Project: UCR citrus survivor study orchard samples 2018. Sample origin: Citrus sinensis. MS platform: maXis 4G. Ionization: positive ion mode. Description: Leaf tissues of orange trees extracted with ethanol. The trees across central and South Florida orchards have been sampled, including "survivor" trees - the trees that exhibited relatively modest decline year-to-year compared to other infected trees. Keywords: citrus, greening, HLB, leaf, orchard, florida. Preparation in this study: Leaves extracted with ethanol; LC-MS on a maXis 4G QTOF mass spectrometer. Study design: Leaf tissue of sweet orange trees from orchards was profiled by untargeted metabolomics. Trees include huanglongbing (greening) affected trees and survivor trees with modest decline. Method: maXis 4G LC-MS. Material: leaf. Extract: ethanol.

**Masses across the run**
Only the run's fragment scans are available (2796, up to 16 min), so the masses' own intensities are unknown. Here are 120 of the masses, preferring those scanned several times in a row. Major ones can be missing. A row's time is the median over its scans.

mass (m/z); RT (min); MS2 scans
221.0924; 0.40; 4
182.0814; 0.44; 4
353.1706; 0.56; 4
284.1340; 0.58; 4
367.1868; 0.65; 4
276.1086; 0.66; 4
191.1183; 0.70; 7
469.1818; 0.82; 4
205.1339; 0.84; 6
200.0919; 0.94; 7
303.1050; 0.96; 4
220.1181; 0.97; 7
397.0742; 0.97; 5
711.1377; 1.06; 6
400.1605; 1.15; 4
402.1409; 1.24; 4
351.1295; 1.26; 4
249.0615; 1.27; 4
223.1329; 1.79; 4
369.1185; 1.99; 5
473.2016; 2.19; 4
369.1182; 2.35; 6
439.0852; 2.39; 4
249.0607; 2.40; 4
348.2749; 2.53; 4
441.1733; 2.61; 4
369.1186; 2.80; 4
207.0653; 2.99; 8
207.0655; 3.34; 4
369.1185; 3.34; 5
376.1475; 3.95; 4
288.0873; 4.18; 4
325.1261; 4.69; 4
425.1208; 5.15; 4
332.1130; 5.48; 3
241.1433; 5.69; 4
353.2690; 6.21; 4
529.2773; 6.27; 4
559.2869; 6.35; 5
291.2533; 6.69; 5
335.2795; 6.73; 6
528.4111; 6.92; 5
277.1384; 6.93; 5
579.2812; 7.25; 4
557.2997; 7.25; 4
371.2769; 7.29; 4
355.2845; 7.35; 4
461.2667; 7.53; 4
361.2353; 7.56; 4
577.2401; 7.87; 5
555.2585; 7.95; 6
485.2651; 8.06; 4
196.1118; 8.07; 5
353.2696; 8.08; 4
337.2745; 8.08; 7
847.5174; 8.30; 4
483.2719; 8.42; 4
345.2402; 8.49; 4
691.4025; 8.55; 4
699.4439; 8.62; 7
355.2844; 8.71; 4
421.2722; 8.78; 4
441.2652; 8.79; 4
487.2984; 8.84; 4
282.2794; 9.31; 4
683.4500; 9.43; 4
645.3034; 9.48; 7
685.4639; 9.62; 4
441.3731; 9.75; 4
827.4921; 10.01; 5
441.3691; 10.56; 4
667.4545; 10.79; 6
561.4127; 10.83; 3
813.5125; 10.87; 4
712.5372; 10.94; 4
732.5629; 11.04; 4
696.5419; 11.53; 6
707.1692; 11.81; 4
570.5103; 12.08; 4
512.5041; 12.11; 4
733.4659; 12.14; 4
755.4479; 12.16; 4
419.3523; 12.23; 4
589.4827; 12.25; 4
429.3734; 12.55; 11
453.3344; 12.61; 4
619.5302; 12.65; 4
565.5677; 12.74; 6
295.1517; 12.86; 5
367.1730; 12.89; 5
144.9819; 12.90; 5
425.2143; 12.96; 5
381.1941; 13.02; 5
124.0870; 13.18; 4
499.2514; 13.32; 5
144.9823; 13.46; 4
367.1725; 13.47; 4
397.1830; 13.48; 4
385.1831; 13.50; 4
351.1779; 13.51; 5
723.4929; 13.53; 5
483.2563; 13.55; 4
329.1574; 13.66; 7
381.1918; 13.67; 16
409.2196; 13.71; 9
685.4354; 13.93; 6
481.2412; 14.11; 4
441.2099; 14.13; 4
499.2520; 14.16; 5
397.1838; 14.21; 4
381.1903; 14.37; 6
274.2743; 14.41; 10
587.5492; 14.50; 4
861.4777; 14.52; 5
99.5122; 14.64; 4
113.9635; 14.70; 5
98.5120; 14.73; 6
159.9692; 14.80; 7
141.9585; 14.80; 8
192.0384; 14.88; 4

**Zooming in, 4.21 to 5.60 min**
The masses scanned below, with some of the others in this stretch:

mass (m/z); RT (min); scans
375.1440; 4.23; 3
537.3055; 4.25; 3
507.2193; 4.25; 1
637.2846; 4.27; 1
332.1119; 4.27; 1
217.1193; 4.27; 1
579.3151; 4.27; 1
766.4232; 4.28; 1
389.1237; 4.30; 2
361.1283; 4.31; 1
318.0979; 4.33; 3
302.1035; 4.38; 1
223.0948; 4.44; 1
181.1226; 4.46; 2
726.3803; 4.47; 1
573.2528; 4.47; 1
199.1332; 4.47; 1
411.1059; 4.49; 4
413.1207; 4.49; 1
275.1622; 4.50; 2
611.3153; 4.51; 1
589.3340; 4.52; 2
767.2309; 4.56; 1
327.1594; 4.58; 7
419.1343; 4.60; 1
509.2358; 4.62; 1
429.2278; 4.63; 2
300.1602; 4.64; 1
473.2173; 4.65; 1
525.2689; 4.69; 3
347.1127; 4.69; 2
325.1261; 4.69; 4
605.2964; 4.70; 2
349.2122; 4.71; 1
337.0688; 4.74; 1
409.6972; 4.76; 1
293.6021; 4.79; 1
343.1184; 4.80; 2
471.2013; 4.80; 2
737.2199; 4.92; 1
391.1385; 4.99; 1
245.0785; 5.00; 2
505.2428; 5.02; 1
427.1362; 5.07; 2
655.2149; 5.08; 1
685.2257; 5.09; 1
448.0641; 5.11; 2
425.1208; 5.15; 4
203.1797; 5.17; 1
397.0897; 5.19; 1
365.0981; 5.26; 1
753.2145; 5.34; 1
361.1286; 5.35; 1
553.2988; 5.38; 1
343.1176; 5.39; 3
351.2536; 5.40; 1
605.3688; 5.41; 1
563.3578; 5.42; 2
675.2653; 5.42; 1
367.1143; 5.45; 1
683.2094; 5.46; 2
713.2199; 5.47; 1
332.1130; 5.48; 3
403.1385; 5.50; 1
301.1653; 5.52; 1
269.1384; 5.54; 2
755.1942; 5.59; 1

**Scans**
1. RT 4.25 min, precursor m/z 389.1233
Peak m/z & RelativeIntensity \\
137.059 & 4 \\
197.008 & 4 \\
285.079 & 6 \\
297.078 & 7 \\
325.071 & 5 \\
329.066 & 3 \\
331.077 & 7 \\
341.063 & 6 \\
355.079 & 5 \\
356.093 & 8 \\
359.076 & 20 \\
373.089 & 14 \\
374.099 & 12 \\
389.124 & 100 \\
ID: Composition C20H21O8+; not identified further. A better scan would help confirm this.

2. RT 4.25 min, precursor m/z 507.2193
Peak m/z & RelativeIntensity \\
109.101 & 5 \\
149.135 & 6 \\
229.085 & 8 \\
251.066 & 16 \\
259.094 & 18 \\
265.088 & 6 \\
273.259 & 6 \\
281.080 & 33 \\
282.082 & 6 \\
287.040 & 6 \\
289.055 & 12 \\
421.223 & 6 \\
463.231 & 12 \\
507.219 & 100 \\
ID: Mass differences fit CO2 to 463.231. By mass alone: 109.101 C8H13+.

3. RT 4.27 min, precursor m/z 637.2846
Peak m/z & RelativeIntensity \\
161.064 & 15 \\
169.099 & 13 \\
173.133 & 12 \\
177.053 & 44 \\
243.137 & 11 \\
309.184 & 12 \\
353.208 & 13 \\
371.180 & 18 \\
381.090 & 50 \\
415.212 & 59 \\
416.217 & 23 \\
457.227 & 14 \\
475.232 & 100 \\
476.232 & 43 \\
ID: Composition C32H45O13+; not identified further. A better scan would help confirm this.

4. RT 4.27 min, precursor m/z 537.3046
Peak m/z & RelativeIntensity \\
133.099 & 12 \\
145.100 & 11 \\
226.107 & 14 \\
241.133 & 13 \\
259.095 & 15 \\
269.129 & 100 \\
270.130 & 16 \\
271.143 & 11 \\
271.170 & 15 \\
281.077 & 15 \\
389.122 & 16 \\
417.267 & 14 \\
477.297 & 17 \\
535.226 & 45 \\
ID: Composition C29H45O9+; not identified further. A better scan would help confirm this. Some main peaks are unassigned, so the spectrum may be mixed.

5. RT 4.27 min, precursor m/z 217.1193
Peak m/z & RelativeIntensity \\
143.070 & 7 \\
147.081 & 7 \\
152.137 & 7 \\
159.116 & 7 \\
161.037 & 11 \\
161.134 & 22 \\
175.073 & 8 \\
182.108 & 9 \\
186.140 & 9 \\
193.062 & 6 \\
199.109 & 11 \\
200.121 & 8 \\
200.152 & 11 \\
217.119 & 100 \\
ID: Mass differences fit H2O to 199.109, C3H6 to 175.073.

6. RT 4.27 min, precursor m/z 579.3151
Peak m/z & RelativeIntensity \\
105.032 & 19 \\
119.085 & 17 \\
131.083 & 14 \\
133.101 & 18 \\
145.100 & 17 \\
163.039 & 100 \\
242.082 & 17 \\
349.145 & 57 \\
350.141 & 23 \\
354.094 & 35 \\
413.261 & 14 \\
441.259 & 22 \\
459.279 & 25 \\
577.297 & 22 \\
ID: Best ion formula, uncertain: C31H47O10+. A better scan would help confirm this.

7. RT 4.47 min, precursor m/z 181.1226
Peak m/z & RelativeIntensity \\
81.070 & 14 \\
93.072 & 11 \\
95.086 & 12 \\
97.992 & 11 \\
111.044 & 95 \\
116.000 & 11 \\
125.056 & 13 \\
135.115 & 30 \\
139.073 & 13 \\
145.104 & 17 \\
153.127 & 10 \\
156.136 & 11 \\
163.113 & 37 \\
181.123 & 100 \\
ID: Composition C11H17O2+; not identified further. A better scan would help confirm this.

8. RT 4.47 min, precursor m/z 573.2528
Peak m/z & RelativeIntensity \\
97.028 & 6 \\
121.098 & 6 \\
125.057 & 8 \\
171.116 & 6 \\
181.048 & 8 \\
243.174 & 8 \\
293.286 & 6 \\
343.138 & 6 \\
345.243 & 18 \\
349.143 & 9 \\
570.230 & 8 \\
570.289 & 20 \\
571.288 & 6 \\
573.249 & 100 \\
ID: By mass alone: 97.028 C5H5O2+.

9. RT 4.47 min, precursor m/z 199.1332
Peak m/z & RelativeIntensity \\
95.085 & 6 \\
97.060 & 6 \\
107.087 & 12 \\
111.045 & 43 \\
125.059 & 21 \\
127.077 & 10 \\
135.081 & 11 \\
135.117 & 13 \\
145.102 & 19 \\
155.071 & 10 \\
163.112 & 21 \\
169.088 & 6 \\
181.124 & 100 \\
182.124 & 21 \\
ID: Composition C11H19O3+; not identified further. A better scan would help confirm this.

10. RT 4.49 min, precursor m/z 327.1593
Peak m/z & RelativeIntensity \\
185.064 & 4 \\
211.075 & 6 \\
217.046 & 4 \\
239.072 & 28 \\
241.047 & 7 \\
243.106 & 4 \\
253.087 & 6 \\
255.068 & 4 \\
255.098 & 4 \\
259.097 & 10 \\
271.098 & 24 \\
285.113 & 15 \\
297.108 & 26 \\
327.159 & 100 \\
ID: Composition C20H23O4+; not identified further. A better scan would help confirm this.

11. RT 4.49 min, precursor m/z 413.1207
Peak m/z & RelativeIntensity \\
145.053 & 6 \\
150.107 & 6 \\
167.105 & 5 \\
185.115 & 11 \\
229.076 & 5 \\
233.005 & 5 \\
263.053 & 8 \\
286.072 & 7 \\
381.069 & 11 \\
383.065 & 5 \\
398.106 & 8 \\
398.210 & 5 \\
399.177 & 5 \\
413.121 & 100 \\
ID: Best ion formula, uncertain: C20H22NaO8+. A better scan would help confirm this.

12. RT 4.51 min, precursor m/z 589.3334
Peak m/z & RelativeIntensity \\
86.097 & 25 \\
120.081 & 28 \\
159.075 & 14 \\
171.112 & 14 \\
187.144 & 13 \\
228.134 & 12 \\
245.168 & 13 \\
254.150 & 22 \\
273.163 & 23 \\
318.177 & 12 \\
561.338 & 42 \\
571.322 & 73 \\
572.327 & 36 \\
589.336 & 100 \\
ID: Ion C29H45N6O7+, likely [M+H]+ of C29H44N6O7; structure open.
Peak assignments:
- m/z 86.097 C5H12N+
- m/z 120.081 C8H10N+
- m/z 171.112 C8H15N2O2+
- m/z 187.144 C9H19N2O2+
- m/z 228.134 C10H18N3O3+
- m/z 254.150 C12H20N3O3+
- m/z 273.163 C21H21+
- m/z 318.177 C12H24N5O5+
- m/z 561.338 C28H45N6O6+ loss of CO
- m/z 571.322 C29H43N6O6+ loss of H2O
- m/z 589.336 C29H45N6O7+ precursor

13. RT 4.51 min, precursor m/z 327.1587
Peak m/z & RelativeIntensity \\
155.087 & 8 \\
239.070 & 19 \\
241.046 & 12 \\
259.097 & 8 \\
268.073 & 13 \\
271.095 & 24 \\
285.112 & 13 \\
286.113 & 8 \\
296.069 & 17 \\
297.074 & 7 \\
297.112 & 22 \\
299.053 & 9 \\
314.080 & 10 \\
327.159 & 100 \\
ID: Composition C20H23O4+; not identified further. A better scan would help confirm this.

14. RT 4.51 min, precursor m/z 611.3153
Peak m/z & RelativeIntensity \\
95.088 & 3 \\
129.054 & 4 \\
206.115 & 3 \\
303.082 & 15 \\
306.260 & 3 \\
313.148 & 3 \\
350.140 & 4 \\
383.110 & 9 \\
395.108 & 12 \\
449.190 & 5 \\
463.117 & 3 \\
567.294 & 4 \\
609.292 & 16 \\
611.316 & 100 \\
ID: Comes out with scan 12, and the two masses fit one molecule, C29H44N6O7, as [M+H]+ there and [M+Na]+ here. So this ion is probably C29H44N6NaO7+.
Peak assignments:
- m/z 129.054 C6H9O3+
- m/z 206.115 C10H17NNaO2+
- m/z 313.148 C11H22N4NaO5+
- m/z 350.140 C21H20NO4+
- m/z 383.110 C19H20NaO7+
- m/z 395.108 C16H16N6NaO5+
- m/z 449.190 C21H26N6NaO4+
- m/z 611.316 C29H44N6NaO7+ precursor

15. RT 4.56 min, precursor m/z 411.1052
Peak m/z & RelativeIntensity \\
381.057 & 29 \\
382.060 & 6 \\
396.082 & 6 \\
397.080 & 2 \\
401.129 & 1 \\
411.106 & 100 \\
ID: Ion C20H20NaO8+, likely [M+Na]+ of C20H20O8; structure open.
Peak assignments:
- m/z 381.057 C18H14NaO8+ loss of C2H6
- m/z 396.082 C19H17NaO8+•
- m/z 411.106 C20H20NaO8+ precursor

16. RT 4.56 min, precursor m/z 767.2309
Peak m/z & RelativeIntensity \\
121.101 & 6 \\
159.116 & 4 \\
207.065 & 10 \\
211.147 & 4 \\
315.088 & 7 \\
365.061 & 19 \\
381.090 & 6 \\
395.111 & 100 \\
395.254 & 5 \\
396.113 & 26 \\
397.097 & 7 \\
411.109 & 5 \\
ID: Composition C40H40NaO14+; not identified further.
Peak assignments:
- m/z 121.101 C9H13+
- m/z 159.116 C12H15+
- m/z 207.065 C11H11O4+
- m/z 211.147 C16H19+
- m/z 315.088 C17H15O6+

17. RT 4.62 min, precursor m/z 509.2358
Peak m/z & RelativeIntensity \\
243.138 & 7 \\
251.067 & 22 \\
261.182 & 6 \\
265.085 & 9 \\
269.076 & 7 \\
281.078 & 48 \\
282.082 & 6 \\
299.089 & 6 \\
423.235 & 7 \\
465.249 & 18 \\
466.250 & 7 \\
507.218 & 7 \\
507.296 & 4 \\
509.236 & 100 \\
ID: Best ion formula, uncertain: C24H38NaO10+. Another ion of the same compound would help confirm this.

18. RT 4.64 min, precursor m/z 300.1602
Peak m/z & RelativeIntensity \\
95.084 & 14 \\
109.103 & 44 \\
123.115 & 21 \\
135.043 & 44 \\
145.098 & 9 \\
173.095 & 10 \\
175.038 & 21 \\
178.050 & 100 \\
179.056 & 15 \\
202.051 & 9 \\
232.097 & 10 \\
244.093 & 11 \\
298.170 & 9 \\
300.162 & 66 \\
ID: Mass differences fit C5H8 to 232.097.

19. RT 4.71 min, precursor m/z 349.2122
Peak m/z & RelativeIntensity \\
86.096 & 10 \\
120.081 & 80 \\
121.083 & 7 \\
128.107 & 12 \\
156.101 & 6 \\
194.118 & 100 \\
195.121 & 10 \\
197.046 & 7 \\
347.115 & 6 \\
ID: Ion C19H29N2O4+, likely [M+H]+ of C19H28N2O4; structure open.
Candidates for C19H28N2O4 [M+H]+, with the chance of each:
- CCOC(=O)C(Cc1ccccc1)NC(=O)C(CC(C)C)NC(C)=O (in silico) (21%)
- CCOC(=O)C(Cc1ccccc1)NC(=O)C(NC(C)=O)C(C)CC (8%)
- none of these (71%)
Peak assignments:
- m/z 86.096 C5H12N+
- m/z 120.081 C8H10N+
- m/z 128.107 C7H14NO+
- m/z 156.101 C8H14NO2+
- m/z 194.118 C11H16NO2+

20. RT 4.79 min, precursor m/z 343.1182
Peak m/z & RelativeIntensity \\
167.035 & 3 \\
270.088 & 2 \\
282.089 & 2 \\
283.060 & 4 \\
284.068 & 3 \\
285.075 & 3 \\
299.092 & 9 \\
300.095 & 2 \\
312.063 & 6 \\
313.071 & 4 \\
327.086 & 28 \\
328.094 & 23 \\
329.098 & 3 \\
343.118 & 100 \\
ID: [M+H]+ of C19H18O6. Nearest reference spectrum 5,7,3',4'-Tetramethoxyflavone, COc1cc(OC)c2c(=O)cc(-c3ccc(OC)c(OC)c3)oc2c1; the fit is partial, so an isomer is as likely.
Peak assignments:
- m/z 167.035 C8H7O4+
- m/z 299.092 C17H15O5+ loss of C2H4O
- m/z 313.071 C17H13O6+ loss of C2H6
- m/z 327.086 C18H15O6+ loss of CH4
- m/z 328.094 C18H16O6+•
- m/z 343.118 C19H19O6+ precursor

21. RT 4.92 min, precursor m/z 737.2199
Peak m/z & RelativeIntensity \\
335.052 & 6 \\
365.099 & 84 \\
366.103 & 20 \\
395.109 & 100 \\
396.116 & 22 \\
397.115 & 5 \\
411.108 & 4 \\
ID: Candidate ion formulas, none certain: C36H37N2O15+, score 0.10.

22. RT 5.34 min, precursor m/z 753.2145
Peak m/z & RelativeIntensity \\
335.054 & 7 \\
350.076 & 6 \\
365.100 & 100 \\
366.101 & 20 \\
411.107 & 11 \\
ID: Candidate ion formulas, none certain: C36H37N2O16+, score 0.17.

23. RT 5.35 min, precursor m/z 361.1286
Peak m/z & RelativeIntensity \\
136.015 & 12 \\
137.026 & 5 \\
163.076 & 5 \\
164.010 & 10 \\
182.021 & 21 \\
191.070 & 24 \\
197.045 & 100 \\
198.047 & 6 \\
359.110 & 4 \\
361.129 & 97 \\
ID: Ion C19H21O7+, likely [M+H]+ of C19H20O7; structure open.
Candidates for C19H20O7 [M+H]+, with the chance of each:
- COc1ccc(C2CC(=O)c3c(cc(OC)c(OC)c3O)O2)cc1OC (15%)
- COc1ccc(C2CC(=O)c3c(cc(OC)c(O)c3OC)O2)cc1OC (4%)
- none of these (81%)
Peak assignments:
- m/z 136.015 C7H4O3+•
- m/z 163.076 C10H11O2+
- m/z 182.021 C8H6O5+•
- m/z 191.070 C11H11O3+
- m/z 197.045 C9H9O5+
- m/z 361.129 C19H21O7+ precursor

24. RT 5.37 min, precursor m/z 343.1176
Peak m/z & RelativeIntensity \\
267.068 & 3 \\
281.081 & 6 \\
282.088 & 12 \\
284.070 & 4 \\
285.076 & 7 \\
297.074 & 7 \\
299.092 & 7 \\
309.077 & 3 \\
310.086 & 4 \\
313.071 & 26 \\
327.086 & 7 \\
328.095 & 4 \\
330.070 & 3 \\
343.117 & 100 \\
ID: [M+H]+ of C19H18O6: Scutellarein tetramethyl ether, COc1ccc(-c2cc(=O)c3c(OC)c(OC)c(OC)cc3o2)cc1, or an isomer much like it.
Candidates for C19H18O6 [M+H]+, with the chance of each:
- Scutellarein tetramethyl ether, COc1ccc(-c2cc(=O)c3c(OC)c(OC)c(OC)cc3o2)cc1 (39%)
- 2-(4-hydroxy-3-methylphenyl)-5,6,7-trimethoxychromen-4-one, COc1cc2oc(-c3ccc(O)c(C)c3)cc(=O)c2c(OC)c1OC (3%)
- none of these (58%)
Peak assignments:
- m/z 281.081 C17H13O4+ loss of C2H6O2
- m/z 282.088 C17H14O4+•
- m/z 285.076 C16H13O5+ loss of C3H6O
- m/z 299.092 C17H15O5+ loss of C2H4O
- m/z 309.077 C18H13O5+
- m/z 313.071 C17H13O6+ loss of C2H6
- m/z 327.086 C18H15O6+ loss of CH4
- m/z 328.095 C18H16O6+•
- m/z 343.117 C19H19O6+ precursor

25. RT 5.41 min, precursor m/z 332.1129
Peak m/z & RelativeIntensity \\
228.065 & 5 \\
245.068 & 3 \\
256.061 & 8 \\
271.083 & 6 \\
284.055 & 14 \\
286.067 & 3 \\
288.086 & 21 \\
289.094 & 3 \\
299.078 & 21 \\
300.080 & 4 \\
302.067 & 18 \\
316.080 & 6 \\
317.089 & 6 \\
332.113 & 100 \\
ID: Ion C17H18NO6+, likely [M+H]+ of C17H17NO6; structure open.
Peak assignments:
- m/z 228.065 C13H10NO3+
- m/z 245.068 C13H11NO4+•
- m/z 256.061 C14H10NO4+ loss of C3H8O2
- m/z 271.083 C15H13NO4+•
- m/z 284.055 C15H10NO5+
- m/z 288.086 C15H14NO5+ loss of C2H4O
- m/z 289.094 C15H15NO5+•
- m/z 299.078 C16H13NO5+•
- m/z 302.067 C15H12NO6+ loss of C2H6
- m/z 316.080 C16H14NO6+ loss of CH4
- m/z 317.089 C16H15NO6+•
- m/z 332.113 C17H18NO6+ precursor

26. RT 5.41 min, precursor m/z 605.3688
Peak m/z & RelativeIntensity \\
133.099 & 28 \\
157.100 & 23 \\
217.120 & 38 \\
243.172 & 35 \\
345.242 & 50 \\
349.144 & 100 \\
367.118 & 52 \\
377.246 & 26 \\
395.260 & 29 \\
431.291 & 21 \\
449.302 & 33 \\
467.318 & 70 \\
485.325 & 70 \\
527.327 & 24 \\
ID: No annotation.

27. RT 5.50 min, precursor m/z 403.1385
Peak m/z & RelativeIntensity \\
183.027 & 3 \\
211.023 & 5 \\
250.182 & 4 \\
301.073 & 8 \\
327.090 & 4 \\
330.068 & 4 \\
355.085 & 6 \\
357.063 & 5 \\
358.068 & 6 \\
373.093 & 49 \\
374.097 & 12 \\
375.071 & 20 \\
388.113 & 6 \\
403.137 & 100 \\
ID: Tentatively Nobiletin, COc1ccc(-c2cc(=O)c3c(OC)c(OC)c(OC)c(OC)c3o2)cc1OC or a related isomer (C21H22O8, [M+H]+).

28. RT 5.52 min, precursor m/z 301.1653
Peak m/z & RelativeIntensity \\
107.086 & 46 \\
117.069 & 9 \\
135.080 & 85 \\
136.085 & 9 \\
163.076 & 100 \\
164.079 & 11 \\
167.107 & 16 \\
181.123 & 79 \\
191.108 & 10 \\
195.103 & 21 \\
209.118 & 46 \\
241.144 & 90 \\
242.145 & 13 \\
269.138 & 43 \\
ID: Ion C15H25O6+, likely [M+H]+ of C15H24O6; structure open.
Peak assignments:
- m/z 107.086 C8H11+
- m/z 117.069 C9H9+
- m/z 135.080 C9H11O+
- m/z 163.076 C10H11O2+
- m/z 167.107 C10H15O2+
- m/z 181.123 C11H17O2+
- m/z 209.118 C12H17O3+ loss of C3H8O3
- m/z 241.144 C13H21O4+ loss of C2H4O2
- m/z 269.138 C14H21O5+ loss of CH4O

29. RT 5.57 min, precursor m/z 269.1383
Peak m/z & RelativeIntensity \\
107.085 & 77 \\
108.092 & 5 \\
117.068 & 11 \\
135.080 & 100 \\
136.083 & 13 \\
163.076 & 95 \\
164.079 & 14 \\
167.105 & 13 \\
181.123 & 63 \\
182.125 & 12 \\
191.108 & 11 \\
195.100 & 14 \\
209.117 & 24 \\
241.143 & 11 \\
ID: Composition C14H21O5+; not identified further.
Peak assignments:
- m/z 107.085 C8H11+
- m/z 135.080 C9H11O+
- m/z 163.076 C10H11O2+
- m/z 181.123 C11H17O2+ loss of C3H4O3
- m/z 209.117 C12H17O3+ loss of C2H4O2
- m/z 241.143 C13H21O4+ loss of CO

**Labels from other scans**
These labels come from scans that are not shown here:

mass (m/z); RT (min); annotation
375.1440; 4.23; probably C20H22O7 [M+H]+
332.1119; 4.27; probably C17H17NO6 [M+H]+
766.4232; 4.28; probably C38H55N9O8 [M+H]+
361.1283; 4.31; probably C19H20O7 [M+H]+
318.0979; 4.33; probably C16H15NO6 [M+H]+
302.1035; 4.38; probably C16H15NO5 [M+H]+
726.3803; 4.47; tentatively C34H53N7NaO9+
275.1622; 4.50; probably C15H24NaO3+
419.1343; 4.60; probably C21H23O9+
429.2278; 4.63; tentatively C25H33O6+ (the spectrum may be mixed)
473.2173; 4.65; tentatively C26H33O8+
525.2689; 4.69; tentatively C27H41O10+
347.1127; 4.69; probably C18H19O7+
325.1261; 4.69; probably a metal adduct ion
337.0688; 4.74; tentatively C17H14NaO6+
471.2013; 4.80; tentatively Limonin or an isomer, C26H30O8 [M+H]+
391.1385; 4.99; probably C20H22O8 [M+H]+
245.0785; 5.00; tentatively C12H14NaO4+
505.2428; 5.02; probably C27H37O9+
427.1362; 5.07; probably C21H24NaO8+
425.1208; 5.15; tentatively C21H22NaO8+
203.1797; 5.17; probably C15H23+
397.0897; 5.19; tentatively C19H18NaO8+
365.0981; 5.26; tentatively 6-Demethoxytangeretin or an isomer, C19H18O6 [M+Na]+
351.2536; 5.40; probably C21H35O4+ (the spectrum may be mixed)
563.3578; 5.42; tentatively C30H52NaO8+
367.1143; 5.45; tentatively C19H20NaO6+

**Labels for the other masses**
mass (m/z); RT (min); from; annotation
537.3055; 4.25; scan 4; probably C29H45O9+ (the spectrum may be mixed)
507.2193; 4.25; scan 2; no label
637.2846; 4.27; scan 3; probably C32H45O13+
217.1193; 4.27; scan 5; no label
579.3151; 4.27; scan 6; tentatively C31H47O10+
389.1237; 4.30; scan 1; probably C20H21O8+
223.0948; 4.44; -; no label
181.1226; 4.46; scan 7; probably C11H17O2+
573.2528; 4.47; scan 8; no label
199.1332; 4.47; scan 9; probably C11H19O3+
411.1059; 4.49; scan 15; probably C20H20O8 [M+Na]+
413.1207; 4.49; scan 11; tentatively C20H22NaO8+
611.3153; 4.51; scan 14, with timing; probably [M+Na]+ of the molecule that gives 589.3340 (C29H44N6O7)
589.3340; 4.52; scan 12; probably C29H44N6O7 [M+H]+
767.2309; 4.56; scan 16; C40H40NaO14+
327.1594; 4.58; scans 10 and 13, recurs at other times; probably C20H23O4+ (perhaps background, or a peak's tail)
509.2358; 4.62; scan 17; tentatively C24H38NaO10+
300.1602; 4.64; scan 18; no label
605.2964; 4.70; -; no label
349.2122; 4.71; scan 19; probably C19H28N2O4 [M+H]+
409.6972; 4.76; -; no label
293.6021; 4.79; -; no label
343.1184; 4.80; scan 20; tentatively 5,7,3',4'-Tetramethoxyflavone or an isomer, C19H18O6 [M+H]+
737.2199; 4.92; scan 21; no label
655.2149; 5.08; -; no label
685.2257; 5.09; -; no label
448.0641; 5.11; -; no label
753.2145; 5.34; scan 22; no label
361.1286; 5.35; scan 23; probably C19H20O7 [M+H]+
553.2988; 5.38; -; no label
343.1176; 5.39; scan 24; Scutellarein tetramethyl ether or an isomer, C19H18O6 [M+H]+
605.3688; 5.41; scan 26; no label
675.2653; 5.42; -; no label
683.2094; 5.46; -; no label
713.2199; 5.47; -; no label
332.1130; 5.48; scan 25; probably C17H17NO6 [M+H]+
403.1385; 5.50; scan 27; tentatively Nobiletin or an isomer, C21H22O8 [M+H]+
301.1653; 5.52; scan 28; probably C15H24O6 [M+H]+
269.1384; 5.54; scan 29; C14H21O5+
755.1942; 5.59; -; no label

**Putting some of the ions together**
- At 4.52 min, 2 masses probably come from one molecule, C29H44N6O7: 589.3340 [M+H]+ and 611.3153 [M+Na]+.